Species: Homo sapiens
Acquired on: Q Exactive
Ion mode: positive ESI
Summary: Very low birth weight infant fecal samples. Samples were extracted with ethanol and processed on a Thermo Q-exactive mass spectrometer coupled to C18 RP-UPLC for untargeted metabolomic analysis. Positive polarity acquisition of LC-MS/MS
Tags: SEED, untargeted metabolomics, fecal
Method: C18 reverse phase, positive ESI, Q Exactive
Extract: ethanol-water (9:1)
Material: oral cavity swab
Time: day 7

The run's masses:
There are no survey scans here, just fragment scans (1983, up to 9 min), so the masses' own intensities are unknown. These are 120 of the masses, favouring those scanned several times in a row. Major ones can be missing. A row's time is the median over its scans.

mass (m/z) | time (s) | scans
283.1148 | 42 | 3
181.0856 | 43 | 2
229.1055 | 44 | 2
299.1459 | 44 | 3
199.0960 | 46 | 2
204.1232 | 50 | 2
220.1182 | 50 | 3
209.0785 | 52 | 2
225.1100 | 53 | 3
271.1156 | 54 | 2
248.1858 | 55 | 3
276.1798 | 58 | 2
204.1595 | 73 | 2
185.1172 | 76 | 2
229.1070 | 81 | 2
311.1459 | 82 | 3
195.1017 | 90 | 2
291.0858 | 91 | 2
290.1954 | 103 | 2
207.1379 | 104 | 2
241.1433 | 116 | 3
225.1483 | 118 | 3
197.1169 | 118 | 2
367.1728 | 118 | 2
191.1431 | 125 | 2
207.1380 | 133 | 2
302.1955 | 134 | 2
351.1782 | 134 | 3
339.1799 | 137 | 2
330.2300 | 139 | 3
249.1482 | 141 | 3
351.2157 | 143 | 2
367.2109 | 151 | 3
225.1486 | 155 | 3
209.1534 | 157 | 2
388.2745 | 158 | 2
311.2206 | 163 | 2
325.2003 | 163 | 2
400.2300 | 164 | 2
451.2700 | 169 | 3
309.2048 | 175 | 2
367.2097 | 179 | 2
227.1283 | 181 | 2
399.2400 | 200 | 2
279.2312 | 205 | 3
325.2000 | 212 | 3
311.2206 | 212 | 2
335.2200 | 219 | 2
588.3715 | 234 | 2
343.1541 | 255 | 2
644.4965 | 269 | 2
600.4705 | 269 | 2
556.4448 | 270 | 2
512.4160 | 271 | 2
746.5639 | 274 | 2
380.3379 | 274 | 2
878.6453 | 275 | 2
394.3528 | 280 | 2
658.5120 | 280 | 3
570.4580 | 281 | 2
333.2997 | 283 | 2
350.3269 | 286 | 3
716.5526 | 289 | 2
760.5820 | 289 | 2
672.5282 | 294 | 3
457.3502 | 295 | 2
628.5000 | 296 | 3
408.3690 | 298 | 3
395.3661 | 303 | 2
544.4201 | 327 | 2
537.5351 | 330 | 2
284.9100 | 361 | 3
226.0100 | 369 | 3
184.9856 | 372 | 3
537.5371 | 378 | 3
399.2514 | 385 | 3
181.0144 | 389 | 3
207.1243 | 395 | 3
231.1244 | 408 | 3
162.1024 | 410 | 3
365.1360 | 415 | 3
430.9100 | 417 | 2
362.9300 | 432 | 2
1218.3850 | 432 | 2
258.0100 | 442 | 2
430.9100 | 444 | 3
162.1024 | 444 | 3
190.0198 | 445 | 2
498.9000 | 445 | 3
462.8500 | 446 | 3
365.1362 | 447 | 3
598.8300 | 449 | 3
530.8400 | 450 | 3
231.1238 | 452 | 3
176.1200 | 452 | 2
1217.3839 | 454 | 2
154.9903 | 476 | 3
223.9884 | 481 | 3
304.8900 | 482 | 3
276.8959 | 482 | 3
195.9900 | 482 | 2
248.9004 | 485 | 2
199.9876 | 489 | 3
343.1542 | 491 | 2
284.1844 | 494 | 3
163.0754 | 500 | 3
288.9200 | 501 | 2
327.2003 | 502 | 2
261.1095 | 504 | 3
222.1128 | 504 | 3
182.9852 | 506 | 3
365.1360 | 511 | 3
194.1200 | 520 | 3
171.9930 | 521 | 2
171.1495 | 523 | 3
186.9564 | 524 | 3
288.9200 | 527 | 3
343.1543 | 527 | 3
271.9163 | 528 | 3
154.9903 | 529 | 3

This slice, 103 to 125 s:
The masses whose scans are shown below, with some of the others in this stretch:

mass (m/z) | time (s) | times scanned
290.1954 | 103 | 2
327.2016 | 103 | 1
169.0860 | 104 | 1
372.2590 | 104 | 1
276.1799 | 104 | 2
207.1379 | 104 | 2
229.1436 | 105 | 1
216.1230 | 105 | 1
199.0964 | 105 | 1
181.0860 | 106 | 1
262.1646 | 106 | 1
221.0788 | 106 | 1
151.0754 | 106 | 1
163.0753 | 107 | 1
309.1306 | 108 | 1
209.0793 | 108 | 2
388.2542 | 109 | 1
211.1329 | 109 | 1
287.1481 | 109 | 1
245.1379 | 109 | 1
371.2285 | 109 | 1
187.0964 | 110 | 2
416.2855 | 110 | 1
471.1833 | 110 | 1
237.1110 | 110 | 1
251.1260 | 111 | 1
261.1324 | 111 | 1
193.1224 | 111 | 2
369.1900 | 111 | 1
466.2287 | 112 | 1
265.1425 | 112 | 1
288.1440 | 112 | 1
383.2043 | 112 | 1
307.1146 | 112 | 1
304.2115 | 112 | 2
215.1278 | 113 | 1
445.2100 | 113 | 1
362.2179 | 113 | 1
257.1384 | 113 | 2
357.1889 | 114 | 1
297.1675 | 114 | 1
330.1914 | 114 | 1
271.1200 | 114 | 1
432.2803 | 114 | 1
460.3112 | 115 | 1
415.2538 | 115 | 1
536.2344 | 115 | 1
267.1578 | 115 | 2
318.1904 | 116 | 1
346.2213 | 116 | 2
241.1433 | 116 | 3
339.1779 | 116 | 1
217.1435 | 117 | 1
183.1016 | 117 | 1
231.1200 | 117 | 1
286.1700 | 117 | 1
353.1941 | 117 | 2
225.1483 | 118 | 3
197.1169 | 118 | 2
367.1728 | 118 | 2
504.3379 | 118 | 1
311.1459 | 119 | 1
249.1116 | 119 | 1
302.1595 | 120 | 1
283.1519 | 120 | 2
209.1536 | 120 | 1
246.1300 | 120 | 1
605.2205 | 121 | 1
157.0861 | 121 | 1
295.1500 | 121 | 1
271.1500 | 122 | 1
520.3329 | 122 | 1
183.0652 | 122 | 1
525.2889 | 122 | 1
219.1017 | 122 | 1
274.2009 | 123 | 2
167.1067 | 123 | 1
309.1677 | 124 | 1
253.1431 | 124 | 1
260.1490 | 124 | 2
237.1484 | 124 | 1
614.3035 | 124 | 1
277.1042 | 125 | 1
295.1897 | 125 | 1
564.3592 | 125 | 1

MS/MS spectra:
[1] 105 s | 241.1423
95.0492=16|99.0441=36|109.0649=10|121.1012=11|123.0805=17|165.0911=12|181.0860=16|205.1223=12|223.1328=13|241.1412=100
Mass differences fit H2O to 223.1328, 2 H2O to 205.1223. Candidate ion formulas, none certain: C13H21O4+ 0.85. Under C13H21O4+: assigned ions: 223.1328 C13H19O3+, 205.1223 C13H17O2+, 181.0860 C10H13O3+, 165.0911 C10H13O2+, 109.0649 C7H9O+, 99.0441 C5H7O2+, 95.0492 C6H7O+.

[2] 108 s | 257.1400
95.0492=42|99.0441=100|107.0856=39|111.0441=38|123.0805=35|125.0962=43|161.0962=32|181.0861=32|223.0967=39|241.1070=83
Ion formula C13H21O5+; adduct and structure open.
Assigned peaks:
- 241.1070 C12H17O5+ (loss of CH4)
- 223.0967 C12H15O4+
- 181.0861 C10H13O3+ (loss of C3H8O2)
- 161.0962 C11H13O+
- 111.0441 C6H7O2+
- 107.0856 C8H11+
- 99.0441 C5H7O2+
- 95.0492 C6H7O+

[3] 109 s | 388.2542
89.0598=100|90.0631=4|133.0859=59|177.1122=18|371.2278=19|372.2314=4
Likely Octaethylene glycol, OCCOCCOCCOCCOCCOCCOCCOCCO (C16H34O9, [M+NH4]+).
Possible structures for C16H34O9 [M+NH4]+ (probability):
- Octaethylene glycol, OCCOCCOCCOCCOCCOCCOCCOCCO 0.90
- other 0.10
Assigned peaks:
- 371.2278 C16H35O9+ (loss of NH3)
- 177.1122 C8H17O4+
- 133.0859 C6H13O3+
- 89.0598 C4H9O2+

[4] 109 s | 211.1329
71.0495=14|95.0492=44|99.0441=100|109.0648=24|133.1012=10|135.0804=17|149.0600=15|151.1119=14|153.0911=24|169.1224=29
Ion formula C12H19O3+; adduct and structure open.
Assigned peaks:
- 169.1224 C10H17O2+ (loss of C2H2O)
- 153.0911 C9H13O2+ (loss of C3H6O)
- 151.1119 C10H15O+ (loss of C2H4O2)
- 149.0600 C9H9O2+
- 135.0804 C9H11O+ (loss of C3H8O2)
- 133.1012 C10H13+ (loss of C2H6O3)
- 109.0648 C7H9O+
- 99.0441 C5H7O2+
- 95.0492 C6H7O+
- 71.0495 C4H7O+

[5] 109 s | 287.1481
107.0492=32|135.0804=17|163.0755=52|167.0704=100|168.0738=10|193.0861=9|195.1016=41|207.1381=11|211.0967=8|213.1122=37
C14H23O6+; most likely C14H22O6 as [M+H]+. No structure assigned.
Possible structures for C14H22O6 [M+H]+ (probability):
- COc1cc(CCCO)cc(OC)c1OC(CO)CO 0.14
- other 0.86
Assigned peaks:
- 213.1122 C11H17O4+ (loss of C3H6O2)
- 211.0967 C11H15O4+ (loss of C3H8O2)
- 207.1381 C13H19O2+ (loss of CH4O4)
- 195.1016 C11H15O3+ (loss of C3H8O3)
- 193.0861 C11H13O3+
- 167.0704 C9H11O3+
- 135.0804 C9H11O+
- 107.0492 C7H7O+

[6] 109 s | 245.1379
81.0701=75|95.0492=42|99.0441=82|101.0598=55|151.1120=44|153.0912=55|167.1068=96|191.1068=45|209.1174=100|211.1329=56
Ion formula C12H21O5+; adduct and structure open.
Assigned peaks:
- 209.1174 C12H17O3+ (loss of 2 H2O)
- 191.1068 C12H15O2+ (loss of 3 H2O)
- 167.1068 C10H15O2+ (loss of C2H6O3)
- 153.0912 C9H13O2+ (loss of C3H8O3)
- 151.1120 C10H15O+ (loss of C2H6O4)
- 101.0598 C5H9O2+
- 99.0441 C5H7O2+
- 95.0492 C6H7O+
- 81.0701 C6H9+

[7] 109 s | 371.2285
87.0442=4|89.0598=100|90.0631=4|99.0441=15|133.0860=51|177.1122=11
Comes out with scan 3, and the two masses fit one molecule, C16H34O9, as [M+NH4]+ there and [M+H]+ here. Best structure, with high confidence: Octaethylene glycol, OCCOCCOCCOCCOCCOCCOCCOCCO (C16H34O9, [M+H]+).
Possible structures for C16H34O9 [M+H]+ (probability):
- Octaethylene glycol, OCCOCCOCCOCCOCCOCCOCCOCCO 0.91
- other 0.09
Assigned peaks:
- 177.1122 C8H17O4+
- 133.0860 C6H13O3+
- 99.0441 C5H7O2+
- 89.0598 C4H9O2+
- 87.0442 C4H7O2+

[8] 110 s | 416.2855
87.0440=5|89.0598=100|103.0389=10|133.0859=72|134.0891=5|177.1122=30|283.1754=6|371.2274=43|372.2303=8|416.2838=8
C18H42NO9+; most likely C18H38O9 as [M+NH4]+. No structure assigned. Likely class: Organooxygen compounds.
Possible structures for C18H38O9 [M+NH4]+ (probability):
- 3,6,9,12,15,18,21,24-octaoxahexacosan-1-ol, CCOCCOCCOCCOCCOCCOCCOCCOCCO 0.41
- other 0.59
Assigned peaks:
- 416.2838 C18H42NO9+ (precursor)
- 371.2274 C16H35O9+ (loss of C2H7N)
- 283.1754 C12H27O7+
- 177.1122 C8H17O4+
- 133.0859 C6H13O3+
- 103.0389 C4H7O3+
- 89.0598 C4H9O2+
- 87.0440 C4H7O2+

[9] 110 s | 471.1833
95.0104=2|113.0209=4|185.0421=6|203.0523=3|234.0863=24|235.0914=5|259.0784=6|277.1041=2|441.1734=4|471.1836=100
C20H32NaO11+; most likely C20H32O11 as [M+Na]+. No structure assigned.
Possible structures for C20H32O11 [M+Na]+ (probability):
- COc1cc(CCCO)cc(OC)c1OC(CO)COC1OC(CO)C(O)C(O)C1O (in silico) 0.19
- COc1cc(OC(CO)COC2OC(CO)C(O)C(O)C2O)c(OC)cc1CCCO 0.13
- other 0.68
Assigned peaks:
- 471.1836 C20H32NaO11+ (precursor)
- 441.1734 C19H30NaO10+ (loss of CH2O)
- 277.1041 C13H18NaO5+
- 259.0784 C9H16NaO7+
- 234.0863 C11H15NaO4+•
- 203.0523 C6H12NaO6+
- 185.0421 C6H10NaO5+
- 113.0209 C3H6NaO3+
- 95.0104 C3H4NaO2+

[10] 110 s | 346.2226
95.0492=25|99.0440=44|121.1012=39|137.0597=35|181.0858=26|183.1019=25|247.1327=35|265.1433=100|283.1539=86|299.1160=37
Best ion formula, uncertain: C17H32NO6+.
Assigned peaks:
- 283.1539 C15H23O5+
- 265.1433 C15H21O4+
- 247.1327 C15H19O3+
- 183.1019 C10H15O3+
- 181.0858 C10H13O3+
- 137.0597 C8H9O2+
- 99.0440 C5H7O2+
- 95.0492 C6H7O+

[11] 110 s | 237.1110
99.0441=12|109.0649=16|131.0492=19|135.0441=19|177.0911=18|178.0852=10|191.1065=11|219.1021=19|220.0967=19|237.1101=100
Mass differences fit CH2O2 to 191.1065, C2H4O2 to 177.0911.

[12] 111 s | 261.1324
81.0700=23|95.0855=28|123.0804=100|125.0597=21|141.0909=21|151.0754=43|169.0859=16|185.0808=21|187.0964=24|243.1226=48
C12H21O6+; most likely C12H20O6 as [M+H]+. No structure assigned.
Assigned peaks:
- 243.1226 C12H19O5+ (loss of H2O)
- 187.0964 C9H15O4+ (loss of C3H6O2)
- 185.0808 C9H13O4+ (loss of C3H8O2)
- 169.0859 C9H13O3+ (loss of C3H8O3)
- 151.0754 C9H11O2+
- 141.0909 C8H13O2+
- 125.0597 C7H9O2+
- 95.0855 C7H11+
- 81.0700 C6H9+

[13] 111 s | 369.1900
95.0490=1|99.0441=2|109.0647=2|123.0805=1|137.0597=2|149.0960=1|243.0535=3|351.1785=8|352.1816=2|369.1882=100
Mass differences fit H2O to 351.1785.

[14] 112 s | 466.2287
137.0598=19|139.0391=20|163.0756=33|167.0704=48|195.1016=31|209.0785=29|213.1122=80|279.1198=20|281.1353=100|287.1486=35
Comes out with scan 9, and together they fit one molecule, C20H32O11, as [M+Na]+ there and [M+NH4]+ here. So this ion is probably C20H36NO11+.
Possible structures for C20H32O11 [M+NH4]+ (probability):
- COc1cc(CCCO)cc(OC)c1OC(CO)COC1OC(CO)C(O)C(O)C1O (in silico) 0.14
- COc1cc(OC(CO)COC2OC(CO)C(O)C(O)C2O)c(OC)cc1CCCO 0.06
- other 0.80
Assigned peaks:
- 287.1486 C14H23O6+
- 213.1122 C11H17O4+
- 195.1016 C11H15O3+
- 167.0704 C9H11O3+
- 163.0756 C10H11O2+
- 139.0391 C7H7O3+
- 137.0598 C8H9O2+

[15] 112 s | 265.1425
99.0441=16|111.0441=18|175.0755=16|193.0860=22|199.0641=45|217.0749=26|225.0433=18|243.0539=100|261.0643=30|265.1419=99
Ion formula C15H21O4+; adduct and structure open. This scan alone may not settle the call.

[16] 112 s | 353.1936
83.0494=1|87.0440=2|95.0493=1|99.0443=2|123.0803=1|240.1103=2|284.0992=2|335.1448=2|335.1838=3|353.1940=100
Best ion formula, uncertain: C17H30NaO6+.
Assigned peaks:
- 353.1940 C17H30NaO6+ (precursor)
- 335.1838 C17H28NaO5+ (loss of H2O)
- 99.0443 C5H7O2+
- 95.0493 C6H7O+
- 87.0440 C4H7O2+
- 83.0494 C5H7O+

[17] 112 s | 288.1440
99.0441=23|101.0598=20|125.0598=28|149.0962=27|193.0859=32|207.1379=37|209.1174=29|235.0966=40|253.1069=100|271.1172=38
C13H22NO6+; most likely C13H18O6 as [M+NH4]+. No structure assigned.
Possible structures for C13H18O6 [M+NH4]+ (probability):
- 3,6,9,12-tetraoxotridecanoic acid, CC(=O)CCC(=O)CCC(=O)CCC(=O)CC(=O)O 0.15
- CC(=O)C1(C)CC2(CC(C)(C(C)O)OC2=O)C(=O)O1 (in silico) 0.03
- other 0.82
Assigned peaks:
- 271.1172 C13H19O6+ (loss of NH3)
- 253.1069 C13H17O5+ (loss of H2O + NH3)
- 235.0966 C13H15O4+ (loss of 2 H2O + NH3)
- 209.1174 C12H17O3+ (loss of CH5NO3)
- 193.0859 C11H13O3+
- 149.0962 C10H13O+
- 125.0598 C7H9O2+
- 101.0598 C5H9O2+
- 99.0441 C5H7O2+

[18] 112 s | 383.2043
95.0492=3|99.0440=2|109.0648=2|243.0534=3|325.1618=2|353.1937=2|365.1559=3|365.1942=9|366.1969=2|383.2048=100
Best ion formula, uncertain: C18H32NaO7+. This scan alone may not settle the call.
Assigned peaks:
- 383.2048 C18H32NaO7+ (precursor)
- 365.1942 C18H30NaO6+ (loss of H2O)
- 353.1937 C17H30NaO6+ (loss of CH2O)
- 325.1618 C15H26NaO6+ (loss of C3H6O)
- 109.0648 C7H9O+
- 99.0440 C5H7O2+
- 95.0492 C6H7O+

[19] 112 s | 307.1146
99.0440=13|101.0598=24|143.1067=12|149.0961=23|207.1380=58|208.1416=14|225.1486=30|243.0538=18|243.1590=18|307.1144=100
Best ion formula, uncertain: C14H20NaO6+. This ion alone may not settle the call.
Assigned peaks:
- 307.1144 C14H20NaO6+ (precursor)
- 149.0961 C10H13O+
- 143.1067 C8H15O2+
- 101.0598 C5H9O2+
- 99.0440 C5H7O2+

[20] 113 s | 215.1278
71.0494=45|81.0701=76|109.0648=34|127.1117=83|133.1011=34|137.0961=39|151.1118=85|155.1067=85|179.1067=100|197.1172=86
Ion formula C11H19O4+; adduct and structure open.
Assigned peaks:
- 197.1172 C11H17O3+ (loss of H2O)
- 179.1067 C11H15O2+ (loss of 2 H2O)
- 155.1067 C9H15O2+ (loss of C2H4O2)
- 151.1118 C10H15O+ (loss of CH2O2 + H2O)
- 137.0961 C9H13O+ (loss of C2H6O3)
- 133.1011 C10H13+
- 127.1117 C8H15O+ (loss of C3H4O3)
- 109.0648 C7H9O+
- 81.0701 C6H9+
- 71.0494 C4H7O+

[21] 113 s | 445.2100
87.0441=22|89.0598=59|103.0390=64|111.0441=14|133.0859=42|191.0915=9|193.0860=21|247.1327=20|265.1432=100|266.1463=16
[M+H]+ of C21H32O10; a weak lead is dihydrophaseic acid 4-O-glucoside, CC(C=CC1(O)C2(C)COC1(C)CC(OC1OC(CO)C(O)C(O)C1O)C2)=CC(=O)O or something close to it.
Possible structures for C21H32O10 [M+H]+ (probability):
- dihydrophaseic acid 4-O-glucoside, CC(C=CC1(O)C2(C)COC1(C)CC(OC1OC(CO)C(O)C(O)C1O)C2)=CC(=O)O 0.27
- other 0.73
Assigned peaks:
- 265.1432 C15H21O4+
- 247.1327 C15H19O3+
- 193.0860 C11H13O3+
- 191.0915 C8H15O5+
- 133.0859 C6H13O3+
- 111.0441 C6H7O2+
- 103.0390 C4H7O3+
- 89.0598 C4H9O2+
- 87.0441 C4H7O2+

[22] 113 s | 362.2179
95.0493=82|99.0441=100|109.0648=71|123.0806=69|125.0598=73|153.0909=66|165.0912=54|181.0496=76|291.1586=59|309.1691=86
C17H32NO7+; most likely C17H28O7 as [M+NH4]+. No structure assigned.
Possible structures for C17H28O7 [M+NH4]+ (probability):
- Monic acid A, CC(=CC(=O)O)CC1OCC(CC2OC2C(C)C(C)O)C(O)C1O 0.34
- CC1(C)OC2OC(CCC(=O)CCCO)C3OC(C)(C)OC3C2O1 0.04
- other 0.62
Assigned peaks:
- 309.1691 C17H25O5+ (loss of 2 H2O + NH3)
- 291.1586 C17H23O4+
- 181.0496 C9H9O4+
- 165.0912 C10H13O2+
- 153.0909 C9H13O2+
- 125.0598 C7H9O2+
- 109.0648 C7H9O+
- 99.0441 C5H7O2+
- 95.0493 C6H7O+

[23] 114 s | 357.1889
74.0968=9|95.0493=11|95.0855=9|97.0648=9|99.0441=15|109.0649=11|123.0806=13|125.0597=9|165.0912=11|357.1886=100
Best ion formula, uncertain: C18H29O7+.
Assigned peaks:
- 357.1886 C18H29O7+ (precursor)
- 165.0912 C10H13O2+
- 125.0597 C7H9O2+
- 109.0649 C7H9O+
- 99.0441 C5H7O2+
- 97.0648 C6H9O+
- 95.0855 C7H11+
- 95.0493 C6H7O+

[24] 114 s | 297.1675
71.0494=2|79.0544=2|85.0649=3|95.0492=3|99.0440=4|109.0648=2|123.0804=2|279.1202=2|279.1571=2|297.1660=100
C14H26NaO5+; most likely C14H26O5 as [M+Na]+. No structure assigned. This scan alone may not settle the call.
Assigned peaks:
- 297.1660 C14H26NaO5+ (precursor)
- 279.1571 C14H24NaO4+ (loss of H2O)
- 109.0648 C7H9O+
- 99.0440 C5H7O2+
- 95.0492 C6H7O+
- 85.0649 C5H9O+
- 79.0544 C6H7+
- 71.0494 C4H7O+

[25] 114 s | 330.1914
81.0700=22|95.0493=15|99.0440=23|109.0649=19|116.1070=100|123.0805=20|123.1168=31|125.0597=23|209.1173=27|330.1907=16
Best ion formula, uncertain: C16H28NO6+.
Assigned peaks:
- 330.1907 C16H28NO6+ (precursor)
- 209.1173 C12H17O3+
- 125.0597 C7H9O2+
- 123.1168 C9H15+
- 109.0649 C7H9O+
- 99.0440 C5H7O2+
- 95.0493 C6H7O+
- 81.0700 C6H9+

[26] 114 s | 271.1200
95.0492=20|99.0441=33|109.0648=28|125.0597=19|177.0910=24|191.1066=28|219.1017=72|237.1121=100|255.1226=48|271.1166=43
Best ion formula, uncertain: C13H19O6+.
Assigned peaks:
- 271.1166 C13H19O6+ (precursor)
- 191.1066 C12H15O2+ (loss of CH4O4)
- 177.0910 C11H13O2+ (loss of C2H6O4)
- 125.0597 C7H9O2+
- 109.0648 C7H9O+
- 99.0441 C5H7O2+
- 95.0492 C6H7O+

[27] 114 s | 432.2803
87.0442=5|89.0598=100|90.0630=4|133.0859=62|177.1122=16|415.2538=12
Likely Nonaethylene glycol, OCCOCCOCCOCCOCCOCCOCCOCCOCCO (C18H38O10, [M+NH4]+).
Possible structures for C18H38O10 [M+NH4]+ (probability):
- Nonaethylene glycol, OCCOCCOCCOCCOCCOCCOCCOCCOCCO 0.88
- other 0.12
Assigned peaks:
- 415.2538 C18H39O10+ (loss of NH3)
- 177.1122 C8H17O4+
- 133.0859 C6H13O3+
- 89.0598 C4H9O2+
- 87.0442 C4H7O2+

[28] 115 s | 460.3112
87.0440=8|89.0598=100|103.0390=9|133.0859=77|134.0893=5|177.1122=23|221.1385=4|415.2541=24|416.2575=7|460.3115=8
[M+NH4]+ of C20H42O10; best candidate, uncertain: PEG-10EO, CCOCCOCCOCCOCCOCCOCCOCCOCCOCCO.
Possible structures for C20H42O10 [M+NH4]+ (probability):
- PEG-10EO, CCOCCOCCOCCOCCOCCOCCOCCOCCOCCO 0.55
- other 0.45
Assigned peaks:
- 460.3115 C20H46NO10+ (precursor)
- 415.2541 C18H39O10+ (loss of C2H7N)
- 221.1385 C10H21O5+
- 177.1122 C8H17O4+
- 133.0859 C6H13O3+
- 103.0390 C4H7O3+
- 89.0598 C4H9O2+
- 87.0440 C4H7O2+

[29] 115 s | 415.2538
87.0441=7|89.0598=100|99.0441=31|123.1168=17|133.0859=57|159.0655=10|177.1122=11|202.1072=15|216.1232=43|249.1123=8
Appears at about the same time as scan 27, and the two masses fit one molecule, C18H38O10, as [M+NH4]+ there and [M+H]+ here. Likely Nonaethylene glycol, OCCOCCOCCOCCOCCOCCOCCOCCOCCO (C18H38O10, [M+H]+).
Possible structures for C18H38O10 [M+H]+ (probability):
- Nonaethylene glycol, OCCOCCOCCOCCOCCOCCOCCOCCOCCO 0.86
- other 0.14
Assigned peaks:
- 177.1122 C8H17O4+
- 159.0655 C7H11O4+
- 133.0859 C6H13O3+
- 123.1168 C9H15+
- 99.0441 C5H7O2+
- 89.0598 C4H9O2+
- 87.0441 C4H7O2+

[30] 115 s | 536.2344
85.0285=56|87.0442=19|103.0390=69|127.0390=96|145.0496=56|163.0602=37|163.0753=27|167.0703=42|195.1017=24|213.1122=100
C23H38NO13+; most likely C23H34O13 as [M+NH4]+. No structure assigned.
Assigned peaks:
- 213.1122 C11H17O4+
- 195.1017 C11H15O3+
- 167.0703 C9H11O3+
- 163.0753 C10H11O2+
- 163.0602 C6H11O5+
- 145.0496 C6H9O4+
- 127.0390 C6H7O3+
- 103.0390 C4H7O3+
- 87.0442 C4H7O2+
- 85.0285 C4H5O2+

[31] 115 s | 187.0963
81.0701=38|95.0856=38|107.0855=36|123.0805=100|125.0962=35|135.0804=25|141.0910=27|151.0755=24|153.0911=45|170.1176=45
C9H15O4+; most likely C9H14O4 as [M+H]+. No structure assigned.
Assigned peaks:
- 151.0755 C9H11O2+ (loss of 2 H2O)
- 141.0910 C8H13O2+ (loss of CH2O2)
- 107.0855 C8H11+ (loss of CH4O4)
- 95.0856 C7H11+ (loss of C2H4O4)
- 81.0701 C6H9+

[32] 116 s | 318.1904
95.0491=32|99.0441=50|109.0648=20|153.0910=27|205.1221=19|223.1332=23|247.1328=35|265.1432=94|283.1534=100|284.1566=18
C15H28NO6+; most likely C15H24O6 as [M+NH4]+. No structure assigned.
Assigned peaks:
- 283.1534 C15H23O5+ (loss of H2O + NH3)
- 265.1432 C15H21O4+ (loss of 2 H2O + NH3)
- 247.1328 C15H19O3+
- 223.1332 C13H19O3+
- 205.1221 C13H17O2+
- 153.0910 C9H13O2+
- 109.0648 C7H9O+
- 99.0441 C5H7O2+
- 95.0491 C6H7O+

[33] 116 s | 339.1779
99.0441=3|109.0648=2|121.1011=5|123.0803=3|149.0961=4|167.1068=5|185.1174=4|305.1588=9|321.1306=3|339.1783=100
Best ion formula, uncertain: C18H27O6+. This scan alone may not settle the call.
Assigned peaks:
- 339.1783 C18H27O6+ (precursor)
- 185.1174 C10H17O3+
- 167.1068 C10H15O2+
- 149.0961 C10H13O+
- 109.0648 C7H9O+
- 99.0441 C5H7O2+

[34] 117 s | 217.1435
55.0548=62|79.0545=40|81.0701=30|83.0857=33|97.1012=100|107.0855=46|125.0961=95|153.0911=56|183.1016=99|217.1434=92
Ion formula C11H21O4+; adduct and structure open.
Assigned peaks:
- 217.1434 C11H21O4+ (precursor)
- 183.1016 C10H15O3+
- 153.0911 C9H13O2+
- 107.0855 C8H11+
- 97.1012 C7H13+
- 83.0857 C6H11+
- 81.0701 C6H9+
- 79.0545 C6H7+
- 55.0548 C4H7+

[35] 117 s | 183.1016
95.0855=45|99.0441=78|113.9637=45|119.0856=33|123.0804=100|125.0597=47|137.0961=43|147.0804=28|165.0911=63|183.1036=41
Ion formula C10H15O3+; adduct and structure open.
Assigned peaks:
- 183.1036 C10H15O3+ (precursor)
- 165.0911 C10H13O2+ (loss of H2O)
- 147.0804 C10H11O+ (loss of 2 H2O)
- 137.0961 C9H13O+ (loss of CH2O2)
- 125.0597 C7H9O2+ (loss of C3H6O)
- 119.0856 C9H11+ (loss of CH2O2 + H2O)
- 99.0441 C5H7O2+ (loss of C5H8O)
- 95.0855 C7H11+ (loss of C3H4O3)

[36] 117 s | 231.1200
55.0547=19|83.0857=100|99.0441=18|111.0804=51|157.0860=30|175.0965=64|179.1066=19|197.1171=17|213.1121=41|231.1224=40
Low-mass fragments fit 55.0547 C4H7+. Candidate ion formulas, none certain: C9H20NaO5+ 0.42.

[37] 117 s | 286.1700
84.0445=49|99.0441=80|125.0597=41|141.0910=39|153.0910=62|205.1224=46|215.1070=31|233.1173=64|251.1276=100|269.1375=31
Low-mass fragments fit 84.0445 C4H6NO+. Often a marker: 84.0445 (glutamate or glutamine fragment); isomers are possible.

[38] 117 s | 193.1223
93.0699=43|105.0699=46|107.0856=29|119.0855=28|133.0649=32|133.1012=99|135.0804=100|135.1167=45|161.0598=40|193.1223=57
Precursor ion composition C12H17O2+; no structure assigned.
Assigned peaks:
- 193.1223 C12H17O2+ (precursor)
- 135.1167 C10H15+ (loss of C2H2O2)
- 135.0804 C9H11O+ (loss of C3H6O)
- 133.1012 C10H13+ (loss of C2H4O2)
- 133.0649 C9H9O+ (loss of C3H8O)
- 119.0855 C9H11+ (loss of C3H6O2)
- 107.0856 C8H11+ (loss of C4H6O2)
- 105.0699 C8H9+ (loss of C4H8O2)
- 93.0699 C7H9+

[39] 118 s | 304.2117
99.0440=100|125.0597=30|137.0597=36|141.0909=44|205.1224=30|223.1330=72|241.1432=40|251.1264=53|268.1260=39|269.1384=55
Best ion formula, uncertain: C15H30NO5+. This ion alone may not settle the call.
Assigned peaks:
- 241.1432 C13H21O4+
- 223.1330 C13H19O3+
- 205.1224 C13H17O2+
- 141.0909 C8H13O2+
- 137.0597 C8H9O2+
- 125.0597 C7H9O2+
- 99.0440 C5H7O2+

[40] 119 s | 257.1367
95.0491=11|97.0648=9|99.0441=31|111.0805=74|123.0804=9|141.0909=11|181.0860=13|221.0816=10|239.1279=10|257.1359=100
Unassigned.

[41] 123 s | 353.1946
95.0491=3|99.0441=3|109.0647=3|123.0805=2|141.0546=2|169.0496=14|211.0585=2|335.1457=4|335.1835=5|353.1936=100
Best ion formula, uncertain: C17H30NaO6+. This scan alone may not settle the call.
Assigned peaks:
- 353.1936 C17H30NaO6+ (precursor)
- 335.1835 C17H28NaO5+ (loss of H2O)
- 211.0585 C8H12NaO5+
- 169.0496 C8H9O4+
- 141.0546 C7H9O3+
- 109.0647 C7H9O+
- 99.0441 C5H7O2+
- 95.0491 C6H7O+

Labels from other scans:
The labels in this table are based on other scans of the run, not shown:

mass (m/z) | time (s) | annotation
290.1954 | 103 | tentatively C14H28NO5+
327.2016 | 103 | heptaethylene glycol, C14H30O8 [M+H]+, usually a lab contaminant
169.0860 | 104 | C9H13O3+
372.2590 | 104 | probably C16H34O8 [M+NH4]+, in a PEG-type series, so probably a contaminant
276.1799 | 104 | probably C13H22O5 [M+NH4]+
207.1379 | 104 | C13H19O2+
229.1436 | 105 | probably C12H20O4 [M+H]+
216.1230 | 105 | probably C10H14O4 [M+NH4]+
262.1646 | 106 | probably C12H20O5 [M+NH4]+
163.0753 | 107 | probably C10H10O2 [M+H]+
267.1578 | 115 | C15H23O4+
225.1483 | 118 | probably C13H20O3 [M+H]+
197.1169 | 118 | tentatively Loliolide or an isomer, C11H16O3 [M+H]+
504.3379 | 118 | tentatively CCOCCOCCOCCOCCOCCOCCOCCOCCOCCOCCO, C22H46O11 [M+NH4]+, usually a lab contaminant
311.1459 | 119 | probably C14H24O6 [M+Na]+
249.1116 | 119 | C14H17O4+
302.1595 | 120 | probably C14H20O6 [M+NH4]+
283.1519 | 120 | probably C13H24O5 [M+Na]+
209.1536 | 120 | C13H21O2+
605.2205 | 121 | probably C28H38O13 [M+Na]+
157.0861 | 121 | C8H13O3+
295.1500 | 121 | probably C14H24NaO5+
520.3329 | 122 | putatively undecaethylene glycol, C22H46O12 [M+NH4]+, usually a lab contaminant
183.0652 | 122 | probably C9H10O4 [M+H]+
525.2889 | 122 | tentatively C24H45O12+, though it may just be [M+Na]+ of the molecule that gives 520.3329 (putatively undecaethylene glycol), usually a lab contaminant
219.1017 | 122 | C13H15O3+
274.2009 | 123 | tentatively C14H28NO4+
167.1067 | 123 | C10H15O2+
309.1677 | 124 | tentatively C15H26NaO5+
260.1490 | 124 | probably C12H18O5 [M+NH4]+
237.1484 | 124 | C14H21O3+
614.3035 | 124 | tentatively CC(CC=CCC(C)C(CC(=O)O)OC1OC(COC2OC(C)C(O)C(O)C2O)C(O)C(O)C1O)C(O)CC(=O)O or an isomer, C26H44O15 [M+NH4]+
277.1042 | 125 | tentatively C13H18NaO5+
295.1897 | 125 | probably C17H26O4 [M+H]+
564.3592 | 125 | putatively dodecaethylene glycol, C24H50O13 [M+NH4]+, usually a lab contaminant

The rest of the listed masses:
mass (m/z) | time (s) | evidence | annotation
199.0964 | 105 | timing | probably [M+H]+ of the molecule that gives 216.1230 (C10H14O4)
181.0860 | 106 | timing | probably [M+H-H2O]+ of the molecule that gives 216.1230 (C10H14O4)
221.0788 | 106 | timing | probably [M+Na]+ of the molecule that gives 216.1230 (C10H14O4)
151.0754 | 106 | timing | probably [M+H-2H2O]+ of the molecule that gives 187.0964 (C9H14O4)
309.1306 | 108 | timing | probably [M+Na]+ of the molecule that gives 287.1481 (C14H22O6)
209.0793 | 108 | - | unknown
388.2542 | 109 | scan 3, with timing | probably [M+NH4]+ of the molecule that gives 371.2285 (Octaethylene glycol), usually a lab contaminant
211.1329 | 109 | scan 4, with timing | probably [M+H-H2O]+ of the molecule that gives 229.1436 (C12H20O4)
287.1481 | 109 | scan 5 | probably C14H22O6 [M+H]+
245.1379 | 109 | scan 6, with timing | probably [M+H]+ of the molecule that gives 262.1646 (C12H20O5)
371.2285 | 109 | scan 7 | Octaethylene glycol, C16H34O9 [M+H]+, usually a lab contaminant
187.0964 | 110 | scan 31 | probably C9H14O4 [M+H]+
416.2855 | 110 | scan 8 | probably C18H38O9 [M+NH4]+, in a PEG-type series, so probably a contaminant
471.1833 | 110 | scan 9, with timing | probably [M+Na]+ of the molecule that gives 466.2287 (C20H32O11)
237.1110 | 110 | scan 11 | unknown
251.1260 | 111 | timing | probably [M+H-2H2O]+ of the molecule that gives 287.1481 (C14H22O6)
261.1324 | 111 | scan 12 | probably C12H20O6 [M+H]+
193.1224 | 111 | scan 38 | C12H17O2+
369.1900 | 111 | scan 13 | unknown
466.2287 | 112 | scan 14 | probably C20H32O11 [M+NH4]+
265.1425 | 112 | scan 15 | probably C15H21O4+
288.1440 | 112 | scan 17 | probably C13H18O6 [M+NH4]+
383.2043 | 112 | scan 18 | tentatively C18H32NaO7+
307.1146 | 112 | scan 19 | tentatively C14H20NaO6+
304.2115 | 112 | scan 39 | tentatively C15H30NO5+
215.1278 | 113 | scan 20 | C11H19O4+
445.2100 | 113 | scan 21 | tentatively dihydrophaseic acid 4-O-glucoside or an isomer, C21H32O10 [M+H]+
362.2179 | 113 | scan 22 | probably C17H28O7 [M+NH4]+
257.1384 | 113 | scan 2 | C13H21O5+
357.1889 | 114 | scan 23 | tentatively C18H29O7+
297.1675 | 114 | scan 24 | probably C14H26O5 [M+Na]+
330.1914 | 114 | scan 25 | tentatively C16H28NO6+
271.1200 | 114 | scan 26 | tentatively C13H19O6+
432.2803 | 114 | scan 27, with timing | probably [M+NH4]+ of the molecule that gives 415.2538 (likely Nonaethylene glycol), usually a lab contaminant
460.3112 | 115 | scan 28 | tentatively PEG-10EO, C20H42O10 [M+NH4]+, usually a lab contaminant
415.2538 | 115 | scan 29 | likely Nonaethylene glycol, C18H38O10 [M+H]+, usually a lab contaminant
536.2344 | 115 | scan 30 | probably C23H34O13 [M+NH4]+
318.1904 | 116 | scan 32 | probably C15H24O6 [M+NH4]+
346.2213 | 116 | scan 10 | tentatively C17H32NO6+
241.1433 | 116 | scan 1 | unknown
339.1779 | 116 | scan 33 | tentatively C18H27O6+
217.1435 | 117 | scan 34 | C11H21O4+
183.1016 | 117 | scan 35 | C10H15O3+
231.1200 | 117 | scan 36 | unknown
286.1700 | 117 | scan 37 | unknown
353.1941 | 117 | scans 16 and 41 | tentatively C17H30NaO6+
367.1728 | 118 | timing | probably [M+Na]+ of the molecule that gives 362.2179 (C17H28O7)
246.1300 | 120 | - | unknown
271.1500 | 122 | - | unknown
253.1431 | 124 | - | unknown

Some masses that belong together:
- At 105 s, 2 masses probably come from one molecule, C12H20O4: 229.1436 [M+H]+ and 211.1329 [M+H-H2O]+.
- At 105 s, 4 masses probably come from one molecule, C10H14O4: 216.1230 [M+NH4]+, 199.0964 [M+H]+, 221.0788 [M+Na]+ and 181.0860 [M+H-H2O]+.
- At 106 s, 2 masses probably come from one molecule, C12H20O5: 262.1646 [M+NH4]+ and 245.1379 [M+H]+.
- At 109 s, 3 masses probably come from one molecule, C14H22O6: 287.1481 [M+H]+, 309.1306 [M+Na]+ and 251.1260 [M+H-2H2O]+.
- At 109 s, 2 masses probably come from one molecule, Octaethylene glycol (C16H34O9), usually a lab contaminant: 371.2285 [M+H]+ and 388.2542 [M+NH4]+.
- At 110 s, 2 masses probably come from one molecule, C9H14O4: 187.0964 [M+H]+ and 151.0754 [M+H-2H2O]+.
- At 112 s, 2 masses probably come from one molecule, C20H32O11: 466.2287 [M+NH4]+ and 471.1833 [M+Na]+.
- At 113 s, 2 masses probably come from one molecule, C17H28O7: 362.2179 [M+NH4]+ and 367.1728 [M+Na]+.
- At 115 s, 2 masses probably come from one molecule, likely Nonaethylene glycol (C18H38O10), usually a lab contaminant: 415.2538 [M+H]+ and 432.2803 [M+NH4]+.